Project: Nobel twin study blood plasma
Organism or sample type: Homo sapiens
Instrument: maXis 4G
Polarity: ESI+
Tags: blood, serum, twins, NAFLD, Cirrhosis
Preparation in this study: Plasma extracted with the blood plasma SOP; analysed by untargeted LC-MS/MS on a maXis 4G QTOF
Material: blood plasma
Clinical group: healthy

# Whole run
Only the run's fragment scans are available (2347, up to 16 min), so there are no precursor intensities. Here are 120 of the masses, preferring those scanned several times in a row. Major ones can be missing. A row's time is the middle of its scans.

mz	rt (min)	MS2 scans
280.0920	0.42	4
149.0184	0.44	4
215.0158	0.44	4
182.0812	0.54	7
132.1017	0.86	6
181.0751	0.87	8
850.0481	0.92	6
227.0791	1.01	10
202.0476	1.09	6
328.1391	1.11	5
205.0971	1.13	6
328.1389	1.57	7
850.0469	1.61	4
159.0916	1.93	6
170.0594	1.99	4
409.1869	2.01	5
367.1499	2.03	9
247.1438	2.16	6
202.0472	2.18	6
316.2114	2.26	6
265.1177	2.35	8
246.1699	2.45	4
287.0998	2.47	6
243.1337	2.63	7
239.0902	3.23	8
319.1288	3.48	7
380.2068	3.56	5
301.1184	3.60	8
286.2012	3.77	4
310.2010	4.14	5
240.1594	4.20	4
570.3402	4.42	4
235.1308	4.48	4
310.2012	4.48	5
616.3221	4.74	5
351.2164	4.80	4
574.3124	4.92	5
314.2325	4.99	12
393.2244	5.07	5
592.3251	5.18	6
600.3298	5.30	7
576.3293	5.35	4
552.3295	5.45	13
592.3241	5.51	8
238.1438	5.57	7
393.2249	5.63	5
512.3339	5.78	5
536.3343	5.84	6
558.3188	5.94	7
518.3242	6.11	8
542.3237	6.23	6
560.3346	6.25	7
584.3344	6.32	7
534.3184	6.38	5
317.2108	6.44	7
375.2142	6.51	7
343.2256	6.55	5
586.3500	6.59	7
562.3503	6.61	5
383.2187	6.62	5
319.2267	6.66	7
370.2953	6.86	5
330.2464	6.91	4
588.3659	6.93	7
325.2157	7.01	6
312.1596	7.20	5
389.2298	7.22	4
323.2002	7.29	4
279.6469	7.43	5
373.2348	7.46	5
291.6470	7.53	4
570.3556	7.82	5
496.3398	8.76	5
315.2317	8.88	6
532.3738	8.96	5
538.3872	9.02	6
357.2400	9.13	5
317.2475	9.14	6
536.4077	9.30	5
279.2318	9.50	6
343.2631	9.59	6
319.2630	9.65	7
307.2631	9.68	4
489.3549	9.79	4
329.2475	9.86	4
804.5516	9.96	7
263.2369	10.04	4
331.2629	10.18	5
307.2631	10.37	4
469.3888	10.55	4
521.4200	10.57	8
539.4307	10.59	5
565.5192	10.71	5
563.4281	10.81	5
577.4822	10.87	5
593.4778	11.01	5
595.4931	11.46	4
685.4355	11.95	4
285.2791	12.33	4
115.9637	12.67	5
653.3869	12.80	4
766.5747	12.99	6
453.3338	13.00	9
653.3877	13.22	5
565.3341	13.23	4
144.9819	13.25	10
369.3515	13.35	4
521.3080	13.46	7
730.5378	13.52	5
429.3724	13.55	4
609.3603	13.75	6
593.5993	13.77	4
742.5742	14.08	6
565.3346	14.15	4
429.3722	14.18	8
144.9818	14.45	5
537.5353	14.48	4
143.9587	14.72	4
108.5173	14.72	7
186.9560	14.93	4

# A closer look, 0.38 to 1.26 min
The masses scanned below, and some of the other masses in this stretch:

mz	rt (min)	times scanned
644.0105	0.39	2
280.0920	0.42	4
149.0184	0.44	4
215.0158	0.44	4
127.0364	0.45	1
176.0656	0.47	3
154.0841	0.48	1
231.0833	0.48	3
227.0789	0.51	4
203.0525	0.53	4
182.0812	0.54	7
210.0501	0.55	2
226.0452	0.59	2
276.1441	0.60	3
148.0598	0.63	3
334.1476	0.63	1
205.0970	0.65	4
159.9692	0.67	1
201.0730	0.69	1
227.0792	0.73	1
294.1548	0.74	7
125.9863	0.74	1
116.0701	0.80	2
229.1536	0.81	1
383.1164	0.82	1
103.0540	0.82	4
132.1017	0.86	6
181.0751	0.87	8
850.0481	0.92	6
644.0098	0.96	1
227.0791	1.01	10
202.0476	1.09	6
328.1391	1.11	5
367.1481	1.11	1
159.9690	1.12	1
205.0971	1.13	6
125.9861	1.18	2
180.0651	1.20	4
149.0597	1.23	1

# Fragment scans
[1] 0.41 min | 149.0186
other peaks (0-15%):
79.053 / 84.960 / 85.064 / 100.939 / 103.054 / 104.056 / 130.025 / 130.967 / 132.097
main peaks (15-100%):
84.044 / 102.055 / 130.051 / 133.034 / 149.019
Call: No confident formula. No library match.

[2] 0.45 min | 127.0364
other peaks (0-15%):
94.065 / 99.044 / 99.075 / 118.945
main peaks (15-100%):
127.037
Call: Best ion formula, uncertain: C4H8NaO3+. This scan alone may not settle the call.

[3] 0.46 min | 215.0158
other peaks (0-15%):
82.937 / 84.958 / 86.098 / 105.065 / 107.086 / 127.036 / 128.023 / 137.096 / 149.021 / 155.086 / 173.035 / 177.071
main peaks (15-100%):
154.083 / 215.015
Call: No confident formula. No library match.

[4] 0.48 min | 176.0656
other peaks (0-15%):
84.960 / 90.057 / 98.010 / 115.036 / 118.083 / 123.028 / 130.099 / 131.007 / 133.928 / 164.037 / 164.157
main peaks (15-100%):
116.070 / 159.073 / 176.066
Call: Precursor loses C2H7N to 131.007. No confident formula. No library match.

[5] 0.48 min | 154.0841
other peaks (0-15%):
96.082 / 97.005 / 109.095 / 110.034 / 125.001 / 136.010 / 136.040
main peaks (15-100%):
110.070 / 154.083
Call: Best ion formula, uncertain: C6H13NNaO2+. This scan alone may not settle the call.

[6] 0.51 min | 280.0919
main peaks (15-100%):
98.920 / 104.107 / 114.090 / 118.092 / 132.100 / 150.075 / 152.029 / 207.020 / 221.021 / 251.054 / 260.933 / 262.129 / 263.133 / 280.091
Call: Best ion formula, uncertain: C8H20NNaO6P+. Some main peaks are unassigned, so the spectrum may be mixed.

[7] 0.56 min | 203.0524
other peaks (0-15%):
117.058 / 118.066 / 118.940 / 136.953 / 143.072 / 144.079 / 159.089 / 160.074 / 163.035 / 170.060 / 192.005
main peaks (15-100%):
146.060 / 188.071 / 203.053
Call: Probably not a sample metabolite as such: calcium adduct ion, CaC6H15N2OS+.

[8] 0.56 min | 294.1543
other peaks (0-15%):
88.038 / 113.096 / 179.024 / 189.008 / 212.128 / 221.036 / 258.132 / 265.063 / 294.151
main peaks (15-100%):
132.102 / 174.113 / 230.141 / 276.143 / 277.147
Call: The ion is C12H24NO7+.
Peaks:
- 88.038 = C3H6NO2+
- 113.096 = C7H13O+
- 132.102 = C6H14NO2+
- 212.128 = C11H18NO3+
- 258.132 = C12H20NO5+
- 276.143 = C12H22NO6+
- 294.151 = C12H24NO7+ (precursor)

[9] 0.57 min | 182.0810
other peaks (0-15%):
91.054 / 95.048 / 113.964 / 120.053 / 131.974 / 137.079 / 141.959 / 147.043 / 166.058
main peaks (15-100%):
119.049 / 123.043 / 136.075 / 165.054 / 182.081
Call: Level 2: Tyrosine | C9H11NO3 | [M+H]+ | c1cc(CC(N)C(=O)O)ccc1O.
Peaks:
- 91.054 = C7H7+
- 119.049 = C8H7O+
- 123.043 = C7H7O2+
- 136.075 = C8H10NO+
- 147.043 = C9H7O2+
- 165.054 = C9H9O3+
- 182.081 = C9H12NO3+ (precursor)

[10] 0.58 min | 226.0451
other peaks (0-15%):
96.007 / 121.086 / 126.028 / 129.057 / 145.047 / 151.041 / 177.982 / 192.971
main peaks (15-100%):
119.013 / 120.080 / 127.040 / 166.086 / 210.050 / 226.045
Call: Appears at about the same time as scan 9, and the two masses fit one molecule, C9H11NO3, as [M+H]+ there and [M+2Na-H]+ here. Without that clue: No confident formula. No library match.

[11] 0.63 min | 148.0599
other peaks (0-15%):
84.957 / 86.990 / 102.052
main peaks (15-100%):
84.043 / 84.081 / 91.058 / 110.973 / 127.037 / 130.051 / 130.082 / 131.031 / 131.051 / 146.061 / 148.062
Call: Precursor loses CH2O2 + H2O to 84.043. No confident formula. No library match.

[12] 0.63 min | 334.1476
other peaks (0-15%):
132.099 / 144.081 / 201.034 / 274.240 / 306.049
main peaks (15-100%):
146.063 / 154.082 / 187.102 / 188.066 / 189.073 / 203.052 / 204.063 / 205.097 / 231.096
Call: C18H24NO3S+; most likely C18H23NO3S as [M+H]+. No structure assigned. This scan alone may not settle the call.
Peaks:
- 144.081 = C10H10N+
- 146.063 = C6H12NOS+
- 188.066 = C12H12S+•
- 189.073 = C12H13S+
- 203.052 = C12H11OS+

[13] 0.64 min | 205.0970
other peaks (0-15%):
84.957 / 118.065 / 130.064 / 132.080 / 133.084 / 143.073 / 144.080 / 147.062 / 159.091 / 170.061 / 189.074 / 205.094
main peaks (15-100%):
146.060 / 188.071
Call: Level 2: Tryptophan | C11H12N2O2 | [M+H]+ | NC(Cc1c[nH]c2ccccc12)C(=O)O The spectrum does not separate it from O=C(O)CNCc1c[nH]c2ccccc12.
Peaks:
- 118.065 = C8H8N+
- 130.064 = C9H8N+
- 132.080 = C9H10N+
- 144.080 = C10H10N+
- 146.060 = C9H8NO+
- 159.091 = C10H11N2+
- 188.071 = C11H10NO2+
- 205.094 = C11H13N2O2+ (precursor)

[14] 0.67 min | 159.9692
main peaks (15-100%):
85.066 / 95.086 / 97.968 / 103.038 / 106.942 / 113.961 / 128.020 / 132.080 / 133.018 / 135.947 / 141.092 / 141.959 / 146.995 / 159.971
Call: Best ion formula, uncertain: C4H2NO4S+. This scan alone may not settle the call.

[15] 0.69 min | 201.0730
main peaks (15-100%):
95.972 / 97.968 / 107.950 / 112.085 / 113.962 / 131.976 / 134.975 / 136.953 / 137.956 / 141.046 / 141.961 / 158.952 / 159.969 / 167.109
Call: No confident formula. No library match.

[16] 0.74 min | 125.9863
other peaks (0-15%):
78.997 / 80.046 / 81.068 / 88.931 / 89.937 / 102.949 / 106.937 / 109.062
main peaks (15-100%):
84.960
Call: Reads as inorganic or metal-containing ion.

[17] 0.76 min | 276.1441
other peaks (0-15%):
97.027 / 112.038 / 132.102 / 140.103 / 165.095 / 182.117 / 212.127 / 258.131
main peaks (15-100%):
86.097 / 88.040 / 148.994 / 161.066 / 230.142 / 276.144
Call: Best ion formula, uncertain: C12H22NO6+.

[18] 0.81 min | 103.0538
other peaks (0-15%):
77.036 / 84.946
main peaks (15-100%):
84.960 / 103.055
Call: Best ion formula, uncertain: C8H7+. This scan alone may not settle the call.

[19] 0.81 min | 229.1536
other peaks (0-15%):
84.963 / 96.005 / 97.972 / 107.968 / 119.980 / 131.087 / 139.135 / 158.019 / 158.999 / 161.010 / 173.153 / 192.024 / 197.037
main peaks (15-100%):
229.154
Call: Best ion formula, uncertain: C11H21N2O3+. This scan alone may not settle the call.

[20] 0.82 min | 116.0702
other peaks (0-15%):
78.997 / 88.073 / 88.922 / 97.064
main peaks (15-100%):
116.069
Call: Best ion formula, uncertain: C5H10NO2+. This scan alone may not settle the call.

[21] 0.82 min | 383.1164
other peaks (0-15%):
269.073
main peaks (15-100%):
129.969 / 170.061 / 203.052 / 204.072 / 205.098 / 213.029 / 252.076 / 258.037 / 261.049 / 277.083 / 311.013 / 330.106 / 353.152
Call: Precursor loses C6H12O6 to 203.052. No confident formula. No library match.

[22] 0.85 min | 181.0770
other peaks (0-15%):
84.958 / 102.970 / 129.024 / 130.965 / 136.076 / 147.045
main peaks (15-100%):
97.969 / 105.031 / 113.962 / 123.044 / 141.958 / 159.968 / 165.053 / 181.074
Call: No confident formula. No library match.

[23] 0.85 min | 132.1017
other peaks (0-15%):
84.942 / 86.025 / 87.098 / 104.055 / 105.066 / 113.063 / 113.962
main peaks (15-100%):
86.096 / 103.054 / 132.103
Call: [M+H]+ of C6H13NO2; a weak lead is Leucine, CC(C)CC(N)C(=O)O or something close to it. Likely class: Carboxylic acids and derivatives. This scan alone may not settle the call.
Peaks:
- 86.096 = C5H12N+
- 132.103 = C6H14NO2+ (precursor)

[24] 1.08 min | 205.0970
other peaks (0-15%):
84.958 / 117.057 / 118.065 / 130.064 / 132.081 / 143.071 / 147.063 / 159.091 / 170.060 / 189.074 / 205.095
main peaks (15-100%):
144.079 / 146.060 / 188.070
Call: Neutral formula C11H12N2O2 ([M+H]+); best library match Tryptophan, SMILES NC(Cc1c[nH]c2ccccc12)C(=O)O. The isomer O=C(O)CNCc1c[nH]c2ccccc12 fits about as well.
Peaks:
- 118.065 = C8H8N+
- 130.064 = C9H8N+
- 132.081 = C9H10N+
- 146.060 = C9H8NO+
- 159.091 = C10H11N2+
- 170.060 = C11H8NO+
- 188.070 = C11H10NO2+
- 205.095 = C11H13N2O2+ (precursor)

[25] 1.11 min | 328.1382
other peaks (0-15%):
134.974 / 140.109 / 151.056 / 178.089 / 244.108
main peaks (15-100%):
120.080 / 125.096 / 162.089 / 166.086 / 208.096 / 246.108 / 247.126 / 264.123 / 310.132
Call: The ion is C15H22NO7+. This scan alone may not settle the call.

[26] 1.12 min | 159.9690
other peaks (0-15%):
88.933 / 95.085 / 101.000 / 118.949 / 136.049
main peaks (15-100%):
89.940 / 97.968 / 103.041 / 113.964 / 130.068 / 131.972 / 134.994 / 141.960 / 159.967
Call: Precursor loses CH2O2 to 113.964. No confident formula. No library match.

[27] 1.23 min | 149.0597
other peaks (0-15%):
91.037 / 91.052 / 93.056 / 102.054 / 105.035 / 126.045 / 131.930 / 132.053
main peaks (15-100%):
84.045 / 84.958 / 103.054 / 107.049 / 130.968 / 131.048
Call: The ion is C9H9O2+. This scan alone may not settle the call.

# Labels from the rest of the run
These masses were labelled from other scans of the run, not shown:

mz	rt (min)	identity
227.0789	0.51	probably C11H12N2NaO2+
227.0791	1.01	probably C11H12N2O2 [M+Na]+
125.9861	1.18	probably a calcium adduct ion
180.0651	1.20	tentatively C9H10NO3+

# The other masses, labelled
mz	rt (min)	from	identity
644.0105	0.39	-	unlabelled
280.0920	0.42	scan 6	tentatively C8H20NNaO6P+ (the spectrum may be mixed)
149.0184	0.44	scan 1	unlabelled
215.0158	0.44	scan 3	unlabelled
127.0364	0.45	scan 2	tentatively C4H8NaO3+
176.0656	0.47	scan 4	unlabelled
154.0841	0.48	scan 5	tentatively C6H13NNaO2+
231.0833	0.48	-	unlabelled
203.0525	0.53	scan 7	probably a calcium adduct ion
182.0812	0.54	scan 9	putatively Tyrosine, C9H11NO3 [M+H]+
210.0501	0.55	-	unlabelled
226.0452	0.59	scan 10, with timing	probably [M+2Na-H]+ of the molecule that gives 182.0812 (putatively Tyrosine)
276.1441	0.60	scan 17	tentatively C12H22NO6+
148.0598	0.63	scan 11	unlabelled
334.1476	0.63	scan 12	probably C18H23NO3S [M+H]+
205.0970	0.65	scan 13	putatively Tryptophan or an isomer, C11H12N2O2 [M+H]+
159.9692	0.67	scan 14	tentatively C4H2NO4S+
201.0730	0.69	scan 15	unlabelled
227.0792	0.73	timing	probably [M+Na]+ of the molecule that gives 205.0970 (putatively Tryptophan or an isomer)
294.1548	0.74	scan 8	C12H24NO7+
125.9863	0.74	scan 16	probably an inorganic or metal-containing ion
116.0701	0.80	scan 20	tentatively C5H10NO2+
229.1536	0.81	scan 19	tentatively C11H21N2O3+
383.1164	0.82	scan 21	unlabelled
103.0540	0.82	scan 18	tentatively C8H7+
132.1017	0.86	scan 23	tentatively Leucine or an isomer, C6H13NO2 [M+H]+
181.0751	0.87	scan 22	unlabelled
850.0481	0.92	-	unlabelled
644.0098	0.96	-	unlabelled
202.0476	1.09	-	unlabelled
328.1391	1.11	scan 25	probably C15H22NO7+
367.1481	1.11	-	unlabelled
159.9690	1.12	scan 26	unlabelled
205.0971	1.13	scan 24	putatively Tryptophan or an isomer, C11H12N2O2 [M+H]+
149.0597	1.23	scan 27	probably C9H9O2+

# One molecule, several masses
- At 0.54 min, 2 masses probably come from one molecule, putatively Tyrosine (C9H11NO3): 182.0812 [M+H]+ and 226.0452 [M+2Na-H]+.
- At 0.65 min, 2 masses probably come from one molecule, putatively Tryptophan or an isomer (C11H12N2O2): 205.0970 [M+H]+ and 227.0792 [M+Na]+.